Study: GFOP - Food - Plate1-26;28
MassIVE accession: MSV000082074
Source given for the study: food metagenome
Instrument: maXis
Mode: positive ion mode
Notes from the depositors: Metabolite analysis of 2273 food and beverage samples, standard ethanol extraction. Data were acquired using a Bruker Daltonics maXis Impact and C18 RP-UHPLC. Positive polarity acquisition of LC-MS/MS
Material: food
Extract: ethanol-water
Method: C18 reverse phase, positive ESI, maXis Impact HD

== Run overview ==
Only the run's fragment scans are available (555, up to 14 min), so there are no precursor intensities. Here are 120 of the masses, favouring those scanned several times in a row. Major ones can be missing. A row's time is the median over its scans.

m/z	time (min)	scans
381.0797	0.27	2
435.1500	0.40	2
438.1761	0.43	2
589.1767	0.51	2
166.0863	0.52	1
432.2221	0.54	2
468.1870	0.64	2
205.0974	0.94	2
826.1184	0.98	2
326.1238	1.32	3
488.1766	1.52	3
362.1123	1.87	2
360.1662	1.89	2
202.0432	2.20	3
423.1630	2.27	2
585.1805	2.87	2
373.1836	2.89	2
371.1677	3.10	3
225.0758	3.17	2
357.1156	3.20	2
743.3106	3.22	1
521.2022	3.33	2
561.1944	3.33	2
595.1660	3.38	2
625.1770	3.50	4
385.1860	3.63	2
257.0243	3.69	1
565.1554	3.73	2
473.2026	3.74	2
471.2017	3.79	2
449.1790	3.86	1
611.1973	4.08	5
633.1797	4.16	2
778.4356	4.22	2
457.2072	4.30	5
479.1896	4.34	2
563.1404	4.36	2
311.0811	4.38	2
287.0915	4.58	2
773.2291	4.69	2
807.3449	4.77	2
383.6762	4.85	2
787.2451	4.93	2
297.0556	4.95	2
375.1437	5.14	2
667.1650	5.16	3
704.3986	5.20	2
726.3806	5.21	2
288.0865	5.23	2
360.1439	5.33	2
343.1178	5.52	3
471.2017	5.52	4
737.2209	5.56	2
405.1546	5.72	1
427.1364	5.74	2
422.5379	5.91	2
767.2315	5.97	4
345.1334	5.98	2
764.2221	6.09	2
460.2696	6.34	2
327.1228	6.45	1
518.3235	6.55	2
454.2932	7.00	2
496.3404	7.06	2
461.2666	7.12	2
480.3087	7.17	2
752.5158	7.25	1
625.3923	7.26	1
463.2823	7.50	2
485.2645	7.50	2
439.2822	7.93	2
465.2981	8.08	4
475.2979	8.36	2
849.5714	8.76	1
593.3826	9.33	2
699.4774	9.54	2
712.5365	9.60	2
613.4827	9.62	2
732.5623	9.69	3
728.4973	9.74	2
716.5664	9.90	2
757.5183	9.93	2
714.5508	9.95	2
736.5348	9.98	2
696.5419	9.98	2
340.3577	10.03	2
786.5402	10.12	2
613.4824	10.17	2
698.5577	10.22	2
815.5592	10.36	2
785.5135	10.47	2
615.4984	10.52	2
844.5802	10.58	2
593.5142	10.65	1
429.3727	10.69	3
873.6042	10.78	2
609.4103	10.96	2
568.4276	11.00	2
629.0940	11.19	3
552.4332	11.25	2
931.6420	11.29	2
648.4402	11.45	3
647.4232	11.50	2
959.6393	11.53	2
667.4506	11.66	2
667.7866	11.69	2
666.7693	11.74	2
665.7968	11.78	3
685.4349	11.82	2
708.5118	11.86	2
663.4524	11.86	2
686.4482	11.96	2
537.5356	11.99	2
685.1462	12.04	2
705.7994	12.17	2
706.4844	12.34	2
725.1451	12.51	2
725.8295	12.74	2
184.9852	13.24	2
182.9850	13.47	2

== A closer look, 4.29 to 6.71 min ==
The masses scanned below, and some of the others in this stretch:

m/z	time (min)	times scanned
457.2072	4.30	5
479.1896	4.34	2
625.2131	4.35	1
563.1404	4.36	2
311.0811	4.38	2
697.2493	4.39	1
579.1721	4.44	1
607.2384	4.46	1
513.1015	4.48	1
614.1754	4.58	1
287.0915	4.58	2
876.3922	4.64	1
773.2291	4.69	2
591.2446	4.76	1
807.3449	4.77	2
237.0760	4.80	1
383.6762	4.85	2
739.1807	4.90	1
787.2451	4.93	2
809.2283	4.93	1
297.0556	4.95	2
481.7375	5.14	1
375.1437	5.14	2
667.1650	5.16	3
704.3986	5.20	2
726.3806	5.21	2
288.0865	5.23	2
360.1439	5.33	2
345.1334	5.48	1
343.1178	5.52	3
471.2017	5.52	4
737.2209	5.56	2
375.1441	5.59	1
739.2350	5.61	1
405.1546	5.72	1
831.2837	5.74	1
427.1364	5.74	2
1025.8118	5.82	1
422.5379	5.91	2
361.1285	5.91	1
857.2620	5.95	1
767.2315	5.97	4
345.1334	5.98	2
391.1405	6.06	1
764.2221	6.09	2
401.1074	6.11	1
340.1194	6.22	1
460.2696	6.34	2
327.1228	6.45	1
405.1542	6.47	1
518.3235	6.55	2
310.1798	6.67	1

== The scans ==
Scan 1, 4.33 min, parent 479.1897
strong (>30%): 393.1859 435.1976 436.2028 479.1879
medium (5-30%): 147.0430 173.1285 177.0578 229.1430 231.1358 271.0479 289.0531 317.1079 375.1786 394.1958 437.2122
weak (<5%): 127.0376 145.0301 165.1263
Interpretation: Ion formula C22H32NaO10+; adduct and structure open. This scan alone may not settle the call.

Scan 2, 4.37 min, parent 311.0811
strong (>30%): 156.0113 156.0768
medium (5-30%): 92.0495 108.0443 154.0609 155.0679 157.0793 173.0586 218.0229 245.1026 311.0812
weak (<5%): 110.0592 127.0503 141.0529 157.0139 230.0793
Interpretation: Likely Sulfadimethoxine, COc1cc(NS(=O)(=O)c2ccc(N)cc2)nc(OC)n1 (C12H14N4O4S, [M+H]+).
Assigned peaks:
  92.0495 = C6H6N+
  108.0443 = C6H6NO+
  154.0609 = C6H8N3O2+
  156.0113 = C6H6NO2S+
  156.0768 = C6H10N3O2+
  218.0229 = C6H8N3O4S+ (loss of C6H7N)
  245.1026 = C12H13N4O2+ (loss of H2O2S)
  311.0812 = C12H15N4O4S+ (precursor)
Structure candidates for C12H14N4O4S [M+H]+, most likely first:
  79% Sulfadimethoxine, COc1cc(NS(=O)(=O)c2ccc(N)cc2)nc(OC)n1
  9% sulphamoprine, COc1cc(OC)nc(NS(=O)(=O)c2ccc(N)cc2)n1
  5% Sulfadoxine, COc1ncnc(NS(=O)(=O)c2ccc(N)cc2)c1OC
  7% other

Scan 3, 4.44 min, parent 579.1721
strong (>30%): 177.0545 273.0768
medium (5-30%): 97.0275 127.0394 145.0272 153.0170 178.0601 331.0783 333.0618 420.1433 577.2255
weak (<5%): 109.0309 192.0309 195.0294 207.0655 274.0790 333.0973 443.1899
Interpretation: Tentative composition C27H31O14+.
Assigned peaks:
  97.0275 = C5H5O2+
  127.0394 = C6H7O3+
  177.0545 = C10H9O3+
  207.0655 = C11H11O4+
  333.0973 = C17H17O7+

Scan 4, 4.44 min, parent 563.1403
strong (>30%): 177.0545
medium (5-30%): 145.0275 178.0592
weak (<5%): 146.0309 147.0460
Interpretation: Tentative composition C26H27O14+.
Assigned peaks:
  145.0275 = C9H5O2+
  177.0545 = C10H9O3+
Structure candidates for C26H26O14 [M+H]+, most likely first:
  26% COc1cc(C=CC(=O)OC(C(=O)O)C(O)C(OC(=O)C=Cc2ccc(O)c(OC)c2)C(O)C(=O)O)ccc1O
  9% COc1cc(C=CC(=O)OC(C(=O)O)C(O)C(O)C(OC(=O)C=Cc2ccc(O)c(OC)c2)C(=O)O)ccc1O (in silico)
  65% other

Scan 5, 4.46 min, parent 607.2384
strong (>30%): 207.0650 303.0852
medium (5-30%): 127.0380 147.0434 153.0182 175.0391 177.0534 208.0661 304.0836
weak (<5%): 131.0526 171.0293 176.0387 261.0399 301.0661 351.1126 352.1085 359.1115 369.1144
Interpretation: C30H39O13+; most likely C30H38O13 as [M+H]+. No structure assigned.
Assigned peaks:
  127.0380 = C6H7O3+
  147.0434 = C9H7O2+
  153.0182 = C7H5O4+
  175.0391 = C10H7O3+
  207.0650 = C11H11O4+
  303.0852 = C16H15O6+
  351.1126 = C10H23O13+

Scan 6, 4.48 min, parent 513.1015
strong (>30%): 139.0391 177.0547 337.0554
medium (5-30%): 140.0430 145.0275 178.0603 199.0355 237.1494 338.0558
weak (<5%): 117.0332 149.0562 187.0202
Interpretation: C23H22NaO12+; most likely C23H22O12 as [M+Na]+. No structure assigned. This ion alone may not settle the call.
Assigned peaks:
  117.0332 = C8H5O+
  139.0391 = C7H7O3+
  145.0275 = C9H5O2+
  149.0562 = C7H10NaO2+
  177.0547 = C10H9O3+
  187.0202 = C5H8NaO6+
  199.0355 = C10H8NaO3+
  337.0554 = C15H13O9+

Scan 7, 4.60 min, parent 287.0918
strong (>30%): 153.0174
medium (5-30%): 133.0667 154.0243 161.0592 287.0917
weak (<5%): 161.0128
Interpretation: Likely isosakuranetin, COc1ccc(C2CC(=O)c3c(O)cc(O)cc3O2)cc1 (C16H14O5, [M+H]+). Likely class: Flavonoids.
Assigned peaks:
  153.0174 = C7H5O4+
  161.0592 = C10H9O2+
  287.0917 = C16H15O5+ (precursor)
Structure candidates for C16H14O5 [M+H]+, most likely first:
  90% isosakuranetin, COc1ccc(C2CC(=O)c3c(O)cc(O)cc3O2)cc1
  10% other

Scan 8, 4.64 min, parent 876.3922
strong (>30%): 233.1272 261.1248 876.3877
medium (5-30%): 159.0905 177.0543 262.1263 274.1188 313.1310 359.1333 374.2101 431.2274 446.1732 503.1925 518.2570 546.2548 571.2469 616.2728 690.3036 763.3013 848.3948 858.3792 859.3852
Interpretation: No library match. No confident formula. Losses from the precursor: H2O to 858.3792, CO to 848.3948.

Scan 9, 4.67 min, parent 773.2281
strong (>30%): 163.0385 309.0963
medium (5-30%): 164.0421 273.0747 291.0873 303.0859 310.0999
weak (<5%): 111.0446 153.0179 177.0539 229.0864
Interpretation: [M+H]+ of C37H40O18; a weak lead is COc1ccc(C2CC(=O)c3c(O)cc(OC4OC(COC5OC(C)C(O)C(O)C5O)C(O)C(OC(=O)C=Cc5ccc(O)c(O)c5)C4O)cc3O2)cc1O or something close to it.
Assigned peaks:
  163.0385 = C9H7O3+
  273.0747 = C15H13O5+
  303.0859 = C16H15O6+
  309.0963 = C15H17O7+

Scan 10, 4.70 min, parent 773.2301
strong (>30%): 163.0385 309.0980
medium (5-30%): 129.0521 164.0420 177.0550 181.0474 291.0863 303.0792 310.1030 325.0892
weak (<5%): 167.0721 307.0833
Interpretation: [M+H]+ of C37H40O18; a weak lead is COc1ccc(C2CC(=O)c3c(O)cc(OC4OC(COC5OC(C)C(O)C(O)C5O)C(O)C(OC(=O)C=Cc5ccc(O)c(O)c5)C4O)cc3O2)cc1O or something close to it.
Assigned peaks:
  163.0385 = C9H7O3+
  177.0550 = C10H9O3+
  291.0863 = C15H15O6+

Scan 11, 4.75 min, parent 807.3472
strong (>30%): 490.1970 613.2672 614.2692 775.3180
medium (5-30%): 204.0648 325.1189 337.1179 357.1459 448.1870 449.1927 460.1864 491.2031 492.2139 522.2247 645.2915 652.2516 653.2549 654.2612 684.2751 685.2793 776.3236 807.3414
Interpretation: [M+H]+ of C41H50N4O13; a weak lead is C=CC1=C(C)C(Cc2[nH]c(C3c4[nH]c(Cc5[nH]c(C=O)c(C)c5CCOC5OC(CO)C(O)C(O)C5O)c(C)c4C(=O)C3C(=O)OC)c(CCC(=O)O)c2C)NC1=O or something close to it. Likely class: Tetrapyrroles and derivatives.
Assigned peaks:
  204.0648 = C11H10NO3+
  325.1189 = C18H17N2O4+
  337.1179 = C19H17N2O4+
  357.1459 = C22H19N3O2+•
  448.1870 = C25H26N3O5+
  449.1927 = C22H29N2O8+
  460.1864 = C26H26N3O5+
  490.1970 = C27H28N3O6+
  645.2915 = C35H41N4O8+
  653.2549 = C33H39N3O11+•
  684.2751 = C34H42N3O12+
  775.3180 = C40H47N4O12+ (loss of CH4O)
  807.3414 = C41H51N4O13+ (precursor)

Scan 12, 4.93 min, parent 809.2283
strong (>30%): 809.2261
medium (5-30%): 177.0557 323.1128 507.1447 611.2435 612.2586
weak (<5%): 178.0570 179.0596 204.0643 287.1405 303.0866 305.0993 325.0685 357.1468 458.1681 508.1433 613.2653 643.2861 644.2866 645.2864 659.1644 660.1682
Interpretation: Ion formula C38H42NaO18+; adduct and structure open. This ion alone may not settle the call.

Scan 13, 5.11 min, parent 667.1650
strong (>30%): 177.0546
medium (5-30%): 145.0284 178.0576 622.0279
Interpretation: Tentative composition C33H31O15+.
Assigned peaks:
  145.0284 = C9H5O2+
  177.0546 = C10H9O3+

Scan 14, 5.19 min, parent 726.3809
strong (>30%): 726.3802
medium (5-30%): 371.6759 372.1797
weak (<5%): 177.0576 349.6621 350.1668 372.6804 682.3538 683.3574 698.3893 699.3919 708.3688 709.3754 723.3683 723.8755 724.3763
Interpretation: Ion formula C34H53N7NaO9+; adduct and structure open. This ion alone may not settle the call.

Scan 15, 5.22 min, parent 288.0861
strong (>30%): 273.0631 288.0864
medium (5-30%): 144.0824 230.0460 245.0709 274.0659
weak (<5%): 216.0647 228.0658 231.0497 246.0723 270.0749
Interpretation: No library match. Formula candidates: C15H14NO5+, score 0.90. Top candidate: [M+H]+ of C15H13NO5.

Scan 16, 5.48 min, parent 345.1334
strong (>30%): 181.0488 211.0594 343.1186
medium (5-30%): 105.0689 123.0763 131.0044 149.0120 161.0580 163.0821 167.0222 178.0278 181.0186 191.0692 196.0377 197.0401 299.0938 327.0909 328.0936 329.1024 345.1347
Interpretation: Ion formula C19H21O6+; adduct and structure open. This scan alone may not settle the call.

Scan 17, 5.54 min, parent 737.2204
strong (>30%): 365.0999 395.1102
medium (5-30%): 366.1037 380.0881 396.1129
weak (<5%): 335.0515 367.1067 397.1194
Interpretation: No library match. Formula candidates: C34H42O16P+, score 0.38.

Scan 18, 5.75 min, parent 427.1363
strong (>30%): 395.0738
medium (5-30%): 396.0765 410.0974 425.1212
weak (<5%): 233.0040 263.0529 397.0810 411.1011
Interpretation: Ion formula C21H24NaO8+; adduct and structure open. This scan alone may not settle the call. Much of the strong signal is not assigned to this ion.

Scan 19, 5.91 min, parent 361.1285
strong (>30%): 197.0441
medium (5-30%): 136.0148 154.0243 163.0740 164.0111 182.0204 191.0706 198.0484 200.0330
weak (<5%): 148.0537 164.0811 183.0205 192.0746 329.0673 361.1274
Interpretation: C19H21O7+; most likely C19H20O7 as [M+H]+. No structure assigned. This scan alone may not settle the call.
Assigned peaks:
  182.0204 = C8H6O5+•
  191.0706 = C11H11O3+
  197.0441 = C9H9O5+
  361.1274 = C19H21O7+ (precursor)

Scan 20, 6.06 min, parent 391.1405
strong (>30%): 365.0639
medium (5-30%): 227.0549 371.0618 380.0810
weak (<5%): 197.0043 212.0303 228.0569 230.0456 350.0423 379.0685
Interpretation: Tentative composition C20H23O8+. This scan alone may not settle the call. Much of the strong signal is not assigned to this ion.

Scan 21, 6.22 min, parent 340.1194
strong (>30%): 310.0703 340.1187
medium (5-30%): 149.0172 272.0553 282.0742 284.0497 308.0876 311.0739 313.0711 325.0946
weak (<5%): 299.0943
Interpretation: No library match. Formula candidates: C19H18NO5+, score 0.11.

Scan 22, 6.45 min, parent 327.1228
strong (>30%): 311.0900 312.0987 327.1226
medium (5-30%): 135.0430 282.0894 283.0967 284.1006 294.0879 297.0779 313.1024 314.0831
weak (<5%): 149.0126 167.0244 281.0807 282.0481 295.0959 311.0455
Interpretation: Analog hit: zapotin | COc1cccc(OC)c1-c1cc(=O)c2c(OC)c(OC)ccc2o1 | [M+H]+ | delta -15.9949 | -O. (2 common, 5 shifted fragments) So [M+H]+ of C19H18O5. Suggests one oxygen fewer (a deoxy form). The link is tentative.
Assigned peaks:
  281.0807 = C17H13O4+ (loss of C2H6O)
  282.0894 = C17H14O4+•
  283.0967 = C17H15O4+ (loss of C2H4O)
  294.0879 = C18H14O4+•
  311.0900 = C18H15O5+ (loss of CH4)
  312.0987 = C18H16O5+•
  327.1226 = C19H19O5+ (precursor)

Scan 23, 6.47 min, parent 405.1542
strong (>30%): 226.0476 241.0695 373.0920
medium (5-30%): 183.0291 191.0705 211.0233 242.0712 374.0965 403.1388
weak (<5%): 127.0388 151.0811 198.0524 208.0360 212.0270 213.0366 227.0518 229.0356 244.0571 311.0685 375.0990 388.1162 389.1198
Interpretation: C21H25O8+; most likely C21H24O8 as [M+H]+. No structure assigned.
Assigned peaks:
  183.0291 = C8H7O5+
  191.0705 = C11H11O3+
  211.0233 = C9H7O6+
  226.0476 = C10H10O6+•
  241.0695 = C11H13O6+
Structure candidates for C21H24O8 [M+H]+, most likely first:
  24% Citromitin, COc1ccc(C2CC(=O)c3c(OC)c(OC)c(OC)c(OC)c3O2)cc1OC
  5% COc1c(C)cc(C2CC(=O)c3c(OC)c(OC)c(OC)c(OC)c3O2)cc1O
  5% COc1ccc(C=CC(=O)c2c(O)c(OC)c(OC)c(OC)c2OC)cc1OC
  66% other

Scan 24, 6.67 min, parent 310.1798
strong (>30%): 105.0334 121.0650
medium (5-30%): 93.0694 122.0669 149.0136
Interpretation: Ion formula C20H24NO2+; adduct and structure open.
Assigned peaks:
  93.0694 = C7H9+
  105.0334 = C7H5O+
  121.0650 = C8H9O+

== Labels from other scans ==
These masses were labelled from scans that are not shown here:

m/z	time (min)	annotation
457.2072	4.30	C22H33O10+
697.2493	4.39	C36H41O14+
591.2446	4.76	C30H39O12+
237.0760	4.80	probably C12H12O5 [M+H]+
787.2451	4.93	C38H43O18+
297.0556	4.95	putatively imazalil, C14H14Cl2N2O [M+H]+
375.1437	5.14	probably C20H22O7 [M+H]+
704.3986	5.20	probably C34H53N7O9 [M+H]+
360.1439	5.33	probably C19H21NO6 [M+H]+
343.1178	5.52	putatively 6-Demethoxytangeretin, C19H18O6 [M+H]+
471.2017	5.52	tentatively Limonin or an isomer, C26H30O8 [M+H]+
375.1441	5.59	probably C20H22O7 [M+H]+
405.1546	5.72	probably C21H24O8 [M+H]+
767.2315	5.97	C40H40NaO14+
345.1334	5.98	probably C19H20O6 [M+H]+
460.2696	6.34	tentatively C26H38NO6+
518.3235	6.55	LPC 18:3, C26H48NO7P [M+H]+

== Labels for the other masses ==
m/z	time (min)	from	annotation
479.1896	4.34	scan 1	probably C22H32NaO10+
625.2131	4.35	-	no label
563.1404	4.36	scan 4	tentatively C26H27O14+
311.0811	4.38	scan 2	likely Sulfadimethoxine, C12H14N4O4S [M+H]+, often an added standard
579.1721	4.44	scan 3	tentatively C27H31O14+
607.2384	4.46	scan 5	probably C30H38O13 [M+H]+
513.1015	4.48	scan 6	probably C23H22O12 [M+Na]+
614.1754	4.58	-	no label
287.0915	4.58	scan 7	likely isosakuranetin, C16H14O5 [M+H]+
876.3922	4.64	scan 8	no label
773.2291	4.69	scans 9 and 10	tentatively COc1ccc(C2CC(=O)c3c(O)cc(OC4OC(COC5OC(C)C(O)C(O)C5O)C(O)C(OC(=O)C=Cc5ccc(O)c(O)c5)C4O)cc3O2)cc1O or an isomer, C37H40O18 [M+H]+
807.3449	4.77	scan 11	tentatively C=CC1=C(C)C(Cc2[nH]c(C3c4[nH]c(Cc5[nH]c(C=O)c(C)c5CCOC5OC(CO)C(O)C(O)C5O)c(C)c4C(=O)C3C(=O)OC)c(CCC(=O)O)c2C)NC1=O or an isomer, C41H50N4O13 [M+H]+
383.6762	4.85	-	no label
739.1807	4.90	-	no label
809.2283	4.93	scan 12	probably C38H42NaO18+
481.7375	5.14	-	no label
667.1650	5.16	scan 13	tentatively C33H31O15+
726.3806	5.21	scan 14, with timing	probably [M+Na]+ of the molecule that gives 704.3986 (C34H53N7O9)
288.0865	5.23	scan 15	no label
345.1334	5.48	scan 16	probably C19H21O6+
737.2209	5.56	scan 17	no label
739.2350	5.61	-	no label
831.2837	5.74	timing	probably [2M+Na]+ of the molecule that gives 405.1546 (C21H24O8)
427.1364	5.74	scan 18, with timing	probably [M+Na]+ of the molecule that gives 405.1546 (C21H24O8)
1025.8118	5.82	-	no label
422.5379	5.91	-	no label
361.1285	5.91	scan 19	probably C19H20O7 [M+H]+
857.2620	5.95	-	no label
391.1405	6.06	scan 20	tentatively C20H23O8+ (the spectrum may be mixed)
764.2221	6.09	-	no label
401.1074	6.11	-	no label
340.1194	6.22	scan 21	no label
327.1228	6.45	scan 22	probably C19H18O5 [M+H]+
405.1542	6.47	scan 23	probably C21H24O8 [M+H]+
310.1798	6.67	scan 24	C20H24NO2+

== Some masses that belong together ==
- At 5.20 min, 2 masses probably come from one molecule, C34H53N7O9: 704.3986 [M+H]+ and 726.3806 [M+Na]+.
- At 5.72 min, 3 masses probably come from one molecule, C21H24O8: 405.1546 [M+H]+, 427.1364 [M+Na]+ and 831.2837 [2M+Na]+.